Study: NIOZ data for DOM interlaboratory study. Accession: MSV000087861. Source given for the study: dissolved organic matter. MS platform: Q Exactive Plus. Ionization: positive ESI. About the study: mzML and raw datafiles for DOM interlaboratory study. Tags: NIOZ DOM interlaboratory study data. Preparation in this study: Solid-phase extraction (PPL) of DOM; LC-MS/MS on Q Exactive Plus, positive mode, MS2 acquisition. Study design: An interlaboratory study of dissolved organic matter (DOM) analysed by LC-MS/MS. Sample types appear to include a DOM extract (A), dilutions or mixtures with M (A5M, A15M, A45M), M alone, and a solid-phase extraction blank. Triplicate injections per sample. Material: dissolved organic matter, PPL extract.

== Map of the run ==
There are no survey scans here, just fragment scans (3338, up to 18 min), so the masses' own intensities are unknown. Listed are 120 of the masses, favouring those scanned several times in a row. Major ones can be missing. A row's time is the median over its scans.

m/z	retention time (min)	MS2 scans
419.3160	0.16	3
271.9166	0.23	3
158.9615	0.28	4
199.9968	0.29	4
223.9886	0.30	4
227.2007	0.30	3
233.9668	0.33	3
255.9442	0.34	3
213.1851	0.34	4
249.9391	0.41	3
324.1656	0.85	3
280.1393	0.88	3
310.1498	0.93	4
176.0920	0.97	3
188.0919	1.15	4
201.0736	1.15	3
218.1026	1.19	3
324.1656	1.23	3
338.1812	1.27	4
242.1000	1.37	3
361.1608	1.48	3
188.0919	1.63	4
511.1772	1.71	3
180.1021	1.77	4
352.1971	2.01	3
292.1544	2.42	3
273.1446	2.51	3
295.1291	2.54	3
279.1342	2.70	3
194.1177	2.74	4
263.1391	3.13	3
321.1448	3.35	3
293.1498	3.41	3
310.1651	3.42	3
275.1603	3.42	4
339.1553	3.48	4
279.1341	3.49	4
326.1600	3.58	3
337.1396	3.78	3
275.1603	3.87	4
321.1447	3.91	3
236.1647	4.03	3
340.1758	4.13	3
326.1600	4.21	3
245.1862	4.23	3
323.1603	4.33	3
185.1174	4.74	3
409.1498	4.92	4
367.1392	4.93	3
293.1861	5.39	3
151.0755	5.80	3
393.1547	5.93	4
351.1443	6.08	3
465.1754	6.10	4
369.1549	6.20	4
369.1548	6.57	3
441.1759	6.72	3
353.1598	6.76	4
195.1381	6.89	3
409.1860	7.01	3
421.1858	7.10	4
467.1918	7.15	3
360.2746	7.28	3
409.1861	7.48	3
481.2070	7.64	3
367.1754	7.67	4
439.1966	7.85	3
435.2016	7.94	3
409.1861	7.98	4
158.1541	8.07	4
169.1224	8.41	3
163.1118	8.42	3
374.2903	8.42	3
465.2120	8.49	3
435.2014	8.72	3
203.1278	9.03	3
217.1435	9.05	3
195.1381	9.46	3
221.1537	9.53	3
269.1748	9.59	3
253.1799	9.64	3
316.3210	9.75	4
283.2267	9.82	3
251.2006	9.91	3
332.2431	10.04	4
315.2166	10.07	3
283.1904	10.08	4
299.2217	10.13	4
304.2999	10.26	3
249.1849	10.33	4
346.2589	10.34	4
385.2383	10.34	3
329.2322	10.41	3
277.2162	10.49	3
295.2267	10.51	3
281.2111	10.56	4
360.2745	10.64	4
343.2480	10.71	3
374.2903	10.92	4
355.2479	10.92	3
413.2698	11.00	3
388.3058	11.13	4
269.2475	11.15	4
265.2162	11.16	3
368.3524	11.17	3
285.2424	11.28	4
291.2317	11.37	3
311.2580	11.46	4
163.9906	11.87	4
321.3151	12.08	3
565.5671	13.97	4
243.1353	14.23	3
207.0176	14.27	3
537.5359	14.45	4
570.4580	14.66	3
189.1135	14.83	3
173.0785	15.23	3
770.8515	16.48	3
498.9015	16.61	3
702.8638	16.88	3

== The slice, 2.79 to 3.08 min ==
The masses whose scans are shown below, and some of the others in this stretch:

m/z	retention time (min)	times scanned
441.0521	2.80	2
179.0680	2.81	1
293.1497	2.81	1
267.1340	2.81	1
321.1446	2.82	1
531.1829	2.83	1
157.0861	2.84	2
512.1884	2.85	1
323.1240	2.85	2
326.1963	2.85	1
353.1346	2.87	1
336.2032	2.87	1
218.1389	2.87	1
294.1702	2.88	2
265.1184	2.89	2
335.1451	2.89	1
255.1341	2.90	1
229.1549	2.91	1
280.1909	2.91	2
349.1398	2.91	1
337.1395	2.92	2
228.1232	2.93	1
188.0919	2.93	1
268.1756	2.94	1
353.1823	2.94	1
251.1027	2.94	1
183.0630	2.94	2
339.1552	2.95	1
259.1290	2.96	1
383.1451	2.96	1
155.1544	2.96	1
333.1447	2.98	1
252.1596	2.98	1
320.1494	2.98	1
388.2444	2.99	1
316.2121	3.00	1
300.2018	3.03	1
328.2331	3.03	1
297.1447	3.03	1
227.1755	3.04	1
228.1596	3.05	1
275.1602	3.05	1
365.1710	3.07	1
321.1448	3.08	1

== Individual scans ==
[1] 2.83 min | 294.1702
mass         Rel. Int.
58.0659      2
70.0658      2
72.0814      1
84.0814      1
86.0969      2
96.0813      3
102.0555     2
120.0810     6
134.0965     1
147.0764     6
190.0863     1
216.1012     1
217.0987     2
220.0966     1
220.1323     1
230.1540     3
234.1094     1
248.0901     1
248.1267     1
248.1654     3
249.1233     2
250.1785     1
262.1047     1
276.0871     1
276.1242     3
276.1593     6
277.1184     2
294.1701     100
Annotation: The ion is C16H24NO4+.
Peaks:
  294.1701: precursor
  276.1593: C16H22NO3+
  248.1654: C15H22NO2+
  230.1540: C15H20NO+
  220.0966: C12H14NO3+
  190.0863: C11H12NO2+
  134.0965: C9H12N+
  120.0810: C8H10N+
  102.0555: C4H8NO2+
  96.0813: C6H10N+
  86.0969: C5H12N+
  84.0814: C5H10N+
  72.0814: C4H10N+
  70.0658: C4H8N+
  58.0659: C3H8N+

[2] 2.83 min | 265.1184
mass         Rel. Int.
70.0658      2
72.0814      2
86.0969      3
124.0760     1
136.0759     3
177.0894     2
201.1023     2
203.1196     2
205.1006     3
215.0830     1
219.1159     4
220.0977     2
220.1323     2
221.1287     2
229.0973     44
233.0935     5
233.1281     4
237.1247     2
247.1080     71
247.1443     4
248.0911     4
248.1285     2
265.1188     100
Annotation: Ion C13H17N2O4+, likely [M+H]+ of C13H16N2O4; structure open.
Peaks:
  265.1188: precursor
  247.1080: C13H15N2O3+
  233.0935: C12H13N2O3+
  229.0973: C13H13N2O2+

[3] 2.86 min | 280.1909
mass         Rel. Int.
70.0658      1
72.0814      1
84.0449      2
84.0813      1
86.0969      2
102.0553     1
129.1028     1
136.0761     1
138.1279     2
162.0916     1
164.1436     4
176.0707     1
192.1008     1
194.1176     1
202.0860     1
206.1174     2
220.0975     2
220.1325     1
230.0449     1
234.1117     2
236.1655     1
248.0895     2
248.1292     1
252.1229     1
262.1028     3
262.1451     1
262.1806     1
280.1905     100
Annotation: The ion is C16H26NO3+.
Peaks:
  280.1905: precursor
  262.1806: C16H24NO2+
  236.1655: C14H22NO2+
  206.1174: C12H16NO2+
  194.1176: C11H16NO2+
  164.1436: C11H18N+
  162.0916: C10H12NO+
  138.1279: C9H16N+
  136.0761: C8H10NO+
  102.0553: C4H8NO2+
  86.0969: C5H12N+
  84.0813: C5H10N+
  84.0449: C4H6NO+
  72.0814: C4H10N+
  70.0658: C4H8N+

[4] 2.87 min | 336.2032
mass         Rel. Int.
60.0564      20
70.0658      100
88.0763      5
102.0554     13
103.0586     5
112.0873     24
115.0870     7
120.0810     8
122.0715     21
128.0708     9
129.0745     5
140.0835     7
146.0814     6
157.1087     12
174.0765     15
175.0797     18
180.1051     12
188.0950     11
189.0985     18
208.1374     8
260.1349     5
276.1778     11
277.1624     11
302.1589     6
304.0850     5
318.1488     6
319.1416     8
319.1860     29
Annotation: Ion C16H26N5O3+, likely [M+H]+ of C16H25N5O3; structure open. Likely class: Carboxylic acids and derivatives. This scan alone may not settle the call.
Peaks:
  189.0985: C6H13N4O3+
  188.0950: C11H12N2O+•
  157.1087: C6H13N4O+
  146.0814: C6H12NO3+
  128.0708: C6H10NO2+
  122.0715: C6H8N3+
  120.0810: C8H10N+
  115.0870: C5H11N2O+
  112.0873: C5H10N3+
  102.0554: C4H8NO2+
  88.0763: C4H10NO+
  70.0658: C4H8N+

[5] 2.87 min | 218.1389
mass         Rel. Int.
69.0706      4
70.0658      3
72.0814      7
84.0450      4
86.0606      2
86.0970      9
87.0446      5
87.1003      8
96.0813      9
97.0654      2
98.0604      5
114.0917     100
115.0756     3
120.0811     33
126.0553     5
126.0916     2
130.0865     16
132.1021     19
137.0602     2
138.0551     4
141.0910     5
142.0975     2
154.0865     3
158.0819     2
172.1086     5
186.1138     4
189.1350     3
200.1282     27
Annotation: The ion is C10H20NO4+.
Peaks:
  200.1282: C10H18NO3+
  186.1138: C9H16NO3+
  141.0910: C8H13O2+
  138.0551: C7H8NO2+
  132.1021: C6H14NO2+
  130.0865: C6H12NO2+
  120.0811: C8H10N+
  114.0917: C6H12NO+
  98.0604: C5H8NO+
  96.0813: C6H10N+
  87.0446: C4H7O2+
  86.0970: C5H12N+
  84.0450: C4H6NO+
  72.0814: C4H10N+
  69.0706: C5H9+

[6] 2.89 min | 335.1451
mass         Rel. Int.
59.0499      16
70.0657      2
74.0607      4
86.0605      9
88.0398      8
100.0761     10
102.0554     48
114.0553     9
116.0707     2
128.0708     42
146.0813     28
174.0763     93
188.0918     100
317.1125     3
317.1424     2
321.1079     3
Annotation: Ion C13H23N2O8+, likely [M+H]+ of C13H22N2O8; structure open. Likely class: Carboxylic acids and derivatives.
Peaks:
  188.0918: C8H14NO4+
  174.0763: C7H12NO4+
  146.0813: C6H12NO3+
  128.0708: C6H10NO2+
  114.0553: C5H8NO2+
  102.0554: C4H8NO2+
  100.0761: C5H10NO+
  88.0398: C3H6NO2+
  86.0605: C4H8NO+
  74.0607: C3H8NO+
  59.0499: C3H7O+
Ranked candidates for C13H22N2O8 [M+H]+:
  COC(=O)CN(CCN(CC(=O)OC)CC(=O)OC)CC(=O)O 0.31
  none of these 0.69

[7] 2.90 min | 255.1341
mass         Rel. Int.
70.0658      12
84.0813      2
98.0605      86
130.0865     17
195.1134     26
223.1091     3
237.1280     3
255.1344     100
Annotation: Ion C12H19N2O4+, likely [M+H]+ of C12H18N2O4; structure open. Likely class: Carboxylic acids and derivatives.
Peaks:
  255.1344: precursor
  223.1091: C11H15N2O3+
  195.1134: C10H15N2O2+
  130.0865: C6H12NO2+
  98.0605: C5H8NO+
  70.0658: C4H8N+
Ranked candidates for C12H18N2O4 [M+H]+:
  COC(=O)C1CCCN1C(=O)C1CCCC(=O)N1 0.27
  none of these 0.73

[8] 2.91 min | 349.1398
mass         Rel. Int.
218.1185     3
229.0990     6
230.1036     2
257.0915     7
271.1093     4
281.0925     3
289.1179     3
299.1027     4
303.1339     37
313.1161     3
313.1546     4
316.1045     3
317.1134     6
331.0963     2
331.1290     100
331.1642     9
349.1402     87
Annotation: Ion C17H21N2O6+, likely [M+H]+ of C17H20N2O6; structure open.
Peaks:
  349.1402: precursor
  331.1290: C17H19N2O5+
  317.1134: C16H17N2O5+

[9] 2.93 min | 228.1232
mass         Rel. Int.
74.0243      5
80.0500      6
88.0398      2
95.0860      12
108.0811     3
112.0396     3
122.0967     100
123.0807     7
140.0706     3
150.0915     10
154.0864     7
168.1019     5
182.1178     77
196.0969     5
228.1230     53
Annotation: Ion C11H18NO4+, likely [M+H]+ of C11H17NO4; structure open. Likely class: Carboxylic acids and derivatives.
Peaks:
  228.1230: precursor
  196.0969: C10H14NO3+
  182.1178: C10H16NO2+
  168.1019: C9H14NO2+
  154.0864: C8H12NO2+
  150.0915: C9H12NO+
  123.0807: C8H11O+
  122.0967: C8H12N+
  95.0860: C7H11+
  80.0500: C5H6N+
  74.0243: C2H4NO2+
Ranked candidates for C11H17NO4 [M+H]+:
  C=C(C)C1CNC(C(=O)O)C1CC(=O)OC (in silico) 0.15
  none of these 0.85

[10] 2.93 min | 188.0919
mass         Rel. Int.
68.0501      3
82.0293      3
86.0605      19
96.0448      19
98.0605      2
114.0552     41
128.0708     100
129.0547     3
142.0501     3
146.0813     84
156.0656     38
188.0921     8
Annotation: The ion is C8H14NO4+.
Peaks:
  188.0921: precursor
  156.0656: C7H10NO3+
  146.0813: C6H12NO3+
  128.0708: C6H10NO2+
  114.0552: C5H8NO2+
  96.0448: C5H6NO+
  86.0605: C4H8NO+

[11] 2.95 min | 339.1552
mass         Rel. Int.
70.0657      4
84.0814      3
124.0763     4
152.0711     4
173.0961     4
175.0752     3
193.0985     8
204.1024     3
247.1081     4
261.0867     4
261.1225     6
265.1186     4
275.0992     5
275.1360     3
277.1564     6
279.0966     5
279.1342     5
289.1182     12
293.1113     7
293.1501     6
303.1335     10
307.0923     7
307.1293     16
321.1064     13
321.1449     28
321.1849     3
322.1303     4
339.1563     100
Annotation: The ion is C16H23N2O6+.
Peaks:
  339.1563: precursor
  322.1303: C16H20NO6+
  321.1449: C16H21N2O5+
  307.1293: C15H19N2O5+
  293.1501: C15H21N2O4+
  289.1182: C15H17N2O4+
  279.1342: C14H19N2O4+
  277.1564: C15H21N2O3+
  265.1186: C13H17N2O4+
  247.1081: C13H15N2O3+
  204.1024: C12H14NO2+
  193.0985: C10H13N2O2+
  175.0752: C11H11O2+
  173.0961: C12H13O+
  152.0711: C8H10NO2+
  124.0763: C7H10NO+
  84.0814: C5H10N+
  70.0657: C4H8N+

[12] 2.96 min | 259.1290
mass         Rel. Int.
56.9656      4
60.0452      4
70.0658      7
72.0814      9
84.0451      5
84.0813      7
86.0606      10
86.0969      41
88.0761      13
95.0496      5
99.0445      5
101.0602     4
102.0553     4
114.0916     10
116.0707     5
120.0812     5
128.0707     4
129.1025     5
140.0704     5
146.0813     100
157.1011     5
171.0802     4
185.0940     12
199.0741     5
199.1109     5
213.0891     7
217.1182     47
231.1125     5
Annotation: Ion C11H19N2O5+, likely [M+H]+ of C11H18N2O5; structure open.
Peaks:
  217.1182: C9H17N2O4+
  146.0813: C6H12NO3+
  140.0704: C7H10NO2+
  129.1025: C6H13N2O+
  128.0707: C6H10NO2+
  120.0812: C8H10N+
  116.0707: C5H10NO2+
  114.0916: C6H12NO+
  102.0553: C4H8NO2+
  101.0602: C5H9O2+
  99.0445: C5H7O2+
  95.0496: C6H7O+
  88.0761: C4H10NO+
  86.0969: C5H12N+
  86.0606: C4H8NO+
  84.0813: C5H10N+
  84.0451: C4H6NO+
  72.0814: C4H10N+
  70.0658: C4H8N+
  60.0452: C2H6NO+

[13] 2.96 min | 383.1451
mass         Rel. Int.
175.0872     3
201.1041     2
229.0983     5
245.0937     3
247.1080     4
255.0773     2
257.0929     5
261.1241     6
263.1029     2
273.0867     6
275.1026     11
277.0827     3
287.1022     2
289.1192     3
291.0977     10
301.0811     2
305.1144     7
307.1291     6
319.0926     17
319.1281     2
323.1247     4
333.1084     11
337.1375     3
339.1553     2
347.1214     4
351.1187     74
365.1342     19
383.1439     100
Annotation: Ion C17H23N2O8+, likely [M+H]+ of C17H22N2O8; structure open.
Peaks:
  383.1439: precursor
  351.1187: C16H19N2O7+
  333.1084: C16H17N2O6+
  323.1247: C15H19N2O6+
  319.0926: C15H15N2O6+
  307.1291: C15H19N2O5+
  305.1144: C15H17N2O5+
  291.0977: C14H15N2O5+
  289.1192: C15H17N2O4+
  275.1026: C14H15N2O4+
  261.1241: C14H17N2O3+
  257.0929: C14H13N2O3+
  247.1080: C13H15N2O3+
  245.0937: C13H13N2O3+
  229.0983: C13H13N2O2+
  175.0872: C10H11N2O+

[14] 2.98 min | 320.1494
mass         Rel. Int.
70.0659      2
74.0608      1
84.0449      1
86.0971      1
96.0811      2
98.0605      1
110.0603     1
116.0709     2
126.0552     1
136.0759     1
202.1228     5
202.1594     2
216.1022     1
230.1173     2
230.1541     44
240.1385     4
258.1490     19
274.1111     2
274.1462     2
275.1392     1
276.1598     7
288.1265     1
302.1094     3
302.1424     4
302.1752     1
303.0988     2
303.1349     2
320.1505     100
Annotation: Ion C17H22NO5+, likely [M+H]+ of C17H21NO5; structure open.
Peaks:
  320.1505: precursor
  276.1598: C16H22NO3+
  258.1490: C16H20NO2+
  240.1385: C16H18NO+
  230.1541: C15H20NO+
  230.1173: C14H16NO2+
  202.1594: C14H20N+
  202.1228: C13H16NO+
  96.0811: C6H10N+
  70.0659: C4H8N+

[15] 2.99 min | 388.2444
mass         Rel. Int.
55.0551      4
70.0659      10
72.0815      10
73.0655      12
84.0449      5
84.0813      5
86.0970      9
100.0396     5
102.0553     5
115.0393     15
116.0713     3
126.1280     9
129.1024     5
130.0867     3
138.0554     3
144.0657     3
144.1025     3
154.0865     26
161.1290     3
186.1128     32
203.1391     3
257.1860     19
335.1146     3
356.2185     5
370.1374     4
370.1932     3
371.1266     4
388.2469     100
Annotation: Tentative composition C18H34N3O6+.
Peaks:
  388.2469: precursor
  356.2185: C17H30N3O5+
  257.1860: C13H25N2O3+
  203.1391: C9H19N2O3+
  186.1128: C9H16NO3+
  161.1290: C7H17N2O2+
  154.0865: C8H12NO2+
  144.1025: C7H14NO2+
  144.0657: C6H10NO3+
  138.0554: C7H8NO2+
  130.0867: C6H12NO2+
  129.1024: C6H13N2O+
  126.1280: C8H16N+
  116.0713: C5H10NO2+
  115.0393: C5H7O3+
  102.0553: C4H8NO2+
  100.0396: C4H6NO2+
  86.0970: C5H12N+
  84.0813: C5H10N+
  84.0449: C4H6NO+
  73.0655: C4H9O+
  72.0815: C4H10N+
  70.0659: C4H8N+
  55.0551: C4H7+

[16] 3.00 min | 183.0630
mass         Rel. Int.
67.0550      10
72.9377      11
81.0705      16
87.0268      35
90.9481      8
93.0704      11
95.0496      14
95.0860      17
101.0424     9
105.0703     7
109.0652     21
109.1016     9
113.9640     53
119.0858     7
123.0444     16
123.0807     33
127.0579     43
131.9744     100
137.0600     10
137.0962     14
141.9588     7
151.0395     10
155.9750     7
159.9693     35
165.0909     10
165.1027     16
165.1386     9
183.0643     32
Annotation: Tentative composition C7H12NaO4+. Some main peaks are unassigned, so the spectrum may be mixed.

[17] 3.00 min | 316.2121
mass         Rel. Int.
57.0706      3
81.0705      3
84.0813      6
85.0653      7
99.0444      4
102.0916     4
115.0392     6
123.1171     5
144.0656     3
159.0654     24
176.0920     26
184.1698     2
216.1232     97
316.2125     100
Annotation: [M+H]+ of C16H29NO5; best candidate, uncertain: COC(=O)CCC(=O)OCCN1C(C)(C)CC(O)CC1(C)C.
Peaks:
  316.2125: precursor
  216.1232: C10H18NO4+
  176.0920: C7H14NO4+
  159.0654: C7H11O4+
  123.1171: C9H15+
  115.0392: C5H7O3+
  102.0916: C5H12NO+
  85.0653: C5H9O+
  84.0813: C5H10N+
Ranked candidates for C16H29NO5 [M+H]+:
  COC(=O)CCC(=O)OCCN1C(C)(C)CC(O)CC1(C)C 0.66
  C=C(CC(=O)OC)OOCCN1C(C)(C)CC(O)CC1(C)C 0.06
  COC(=O)CCC(=O)OCCN1C(C)(C)CCC(O)C1(C)C 0.03
  none of these 0.25

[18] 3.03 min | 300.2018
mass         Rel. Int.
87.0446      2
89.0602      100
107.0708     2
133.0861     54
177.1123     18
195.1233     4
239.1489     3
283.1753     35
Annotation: Hexaethylene glycol, OCCOCCOCCOCCOCCOCCO; C12H26O7, [M+NH4]+. No standard was run. Likely class: Organooxygen compounds.
Peaks:
  283.1753: C12H27O7+
  195.1233: C8H19O5+
  133.0861: C6H13O3+
  89.0602: C4H9O2+
Ranked candidates for C12H26O7 [M+NH4]+:
  Hexaethylene glycol, OCCOCCOCCOCCOCCOCCO 0.95
  none of these 0.05

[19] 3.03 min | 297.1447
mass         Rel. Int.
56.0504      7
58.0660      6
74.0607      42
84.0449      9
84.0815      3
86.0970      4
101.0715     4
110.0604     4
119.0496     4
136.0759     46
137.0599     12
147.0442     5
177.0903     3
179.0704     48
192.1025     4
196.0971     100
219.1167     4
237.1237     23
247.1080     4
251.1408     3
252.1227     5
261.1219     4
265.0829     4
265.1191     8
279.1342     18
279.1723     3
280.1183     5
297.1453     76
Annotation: The ion is C14H21N2O5+.
Peaks:
  297.1453: precursor
  280.1183: C14H18NO5+
  279.1342: C14H19N2O4+
  265.1191: C13H17N2O4+
  247.1080: C13H15N2O3+
  237.1237: C12H17N2O3+
  196.0971: C10H14NO3+
  179.0704: C10H11O3+
  147.0442: C9H7O2+
  137.0599: C8H9O2+
  136.0759: C8H10NO+
  84.0449: C4H6NO+
  74.0607: C3H8NO+
  58.0660: C3H8N+
  56.0504: C3H6N+

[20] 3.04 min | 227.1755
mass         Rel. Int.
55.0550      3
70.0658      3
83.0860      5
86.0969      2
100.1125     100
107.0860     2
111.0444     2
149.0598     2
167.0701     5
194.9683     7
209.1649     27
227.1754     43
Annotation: The ion is C12H23N2O2+.
Peaks:
  227.1754: precursor
  209.1649: C12H21N2O+
  100.1125: C6H14N+
  83.0860: C6H11+

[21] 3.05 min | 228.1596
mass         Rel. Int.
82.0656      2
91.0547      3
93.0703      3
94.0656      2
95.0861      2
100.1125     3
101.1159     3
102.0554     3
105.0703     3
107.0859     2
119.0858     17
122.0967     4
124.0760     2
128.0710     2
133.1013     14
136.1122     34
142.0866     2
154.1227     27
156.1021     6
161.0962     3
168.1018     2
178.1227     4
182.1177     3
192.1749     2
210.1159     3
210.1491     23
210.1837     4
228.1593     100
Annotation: Ion C12H22NO3+, likely [M+H]+ of C12H21NO3; structure open.
Peaks:
  228.1593: precursor
  210.1491: C12H20NO2+
  182.1177: C10H16NO2+
  178.1227: C11H16NO+
  168.1018: C9H14NO2+
  161.0962: C11H13O+
  156.1021: C8H14NO2+
  154.1227: C9H16NO+
  142.0866: C7H12NO2+
  136.1122: C9H14N+
  133.1013: C10H13+
  128.0710: C6H10NO2+
  124.0760: C7H10NO+
  122.0967: C8H12N+
  119.0858: C9H11+
  107.0859: C8H11+
  105.0703: C8H9+
  102.0554: C4H8NO2+
  100.1125: C6H14N+
  95.0861: C7H11+
  94.0656: C6H8N+
  93.0703: C7H9+
  91.0547: C7H7+
  82.0656: C5H8N+

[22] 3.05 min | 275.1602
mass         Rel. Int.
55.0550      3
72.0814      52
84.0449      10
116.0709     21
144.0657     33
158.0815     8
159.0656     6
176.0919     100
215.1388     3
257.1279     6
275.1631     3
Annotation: Ion C12H23N2O5+, likely [M+H]+ of C12H22N2O5; structure open. Likely class: Carboxylic acids and derivatives.
Peaks:
  275.1631: precursor
  176.0919: C7H14NO4+
  159.0656: C7H11O4+
  158.0815: C7H12NO3+
  144.0657: C6H10NO3+
  116.0709: C5H10NO2+
  84.0449: C4H6NO+
  72.0814: C4H10N+

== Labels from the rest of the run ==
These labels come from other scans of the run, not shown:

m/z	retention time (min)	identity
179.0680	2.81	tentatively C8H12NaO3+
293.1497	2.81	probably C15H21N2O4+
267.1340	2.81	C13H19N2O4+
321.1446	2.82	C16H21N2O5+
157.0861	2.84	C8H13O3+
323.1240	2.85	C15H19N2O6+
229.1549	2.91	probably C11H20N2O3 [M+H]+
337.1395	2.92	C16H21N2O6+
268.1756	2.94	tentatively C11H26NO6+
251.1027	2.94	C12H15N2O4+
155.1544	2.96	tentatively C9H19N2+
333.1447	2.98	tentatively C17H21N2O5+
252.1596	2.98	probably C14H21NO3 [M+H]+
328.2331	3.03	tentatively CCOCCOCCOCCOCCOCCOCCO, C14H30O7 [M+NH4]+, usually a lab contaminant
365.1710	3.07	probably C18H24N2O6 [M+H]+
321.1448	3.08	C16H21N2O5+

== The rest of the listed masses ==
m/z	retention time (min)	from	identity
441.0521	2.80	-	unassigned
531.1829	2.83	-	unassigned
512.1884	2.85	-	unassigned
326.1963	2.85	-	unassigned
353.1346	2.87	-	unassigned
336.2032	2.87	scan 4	probably C16H25N5O3 [M+H]+
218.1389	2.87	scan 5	C10H20NO4+
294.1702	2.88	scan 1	C16H24NO4+
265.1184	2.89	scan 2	probably C13H16N2O4 [M+H]+
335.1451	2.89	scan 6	probably C13H22N2O8 [M+H]+
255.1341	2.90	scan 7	probably C12H18N2O4 [M+H]+
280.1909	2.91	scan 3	C16H26NO3+
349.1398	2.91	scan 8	probably C17H20N2O6 [M+H]+
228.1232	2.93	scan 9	probably C11H17NO4 [M+H]+
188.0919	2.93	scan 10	C8H14NO4+
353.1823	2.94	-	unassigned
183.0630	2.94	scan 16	tentatively C7H12NaO4+ (the spectrum may be mixed)
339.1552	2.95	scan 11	C16H23N2O6+
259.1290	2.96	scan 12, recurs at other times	probably C11H18N2O5 [M+H]+ (perhaps background, or a peak's tail)
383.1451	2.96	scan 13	probably C17H22N2O8 [M+H]+
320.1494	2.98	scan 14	probably C17H21NO5 [M+H]+
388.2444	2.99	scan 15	tentatively C18H34N3O6+
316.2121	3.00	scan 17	tentatively COC(=O)CCC(=O)OCCN1C(C)(C)CC(O)CC1(C)C, C16H29NO5 [M+H]+, usually a lab contaminant
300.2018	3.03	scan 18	Hexaethylene glycol, C12H26O7 [M+NH4]+, usually a lab contaminant
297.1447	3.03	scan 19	C14H21N2O5+
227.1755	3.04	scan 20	C12H23N2O2+
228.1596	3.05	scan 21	probably C12H21NO3 [M+H]+
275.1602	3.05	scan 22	probably C12H22N2O5 [M+H]+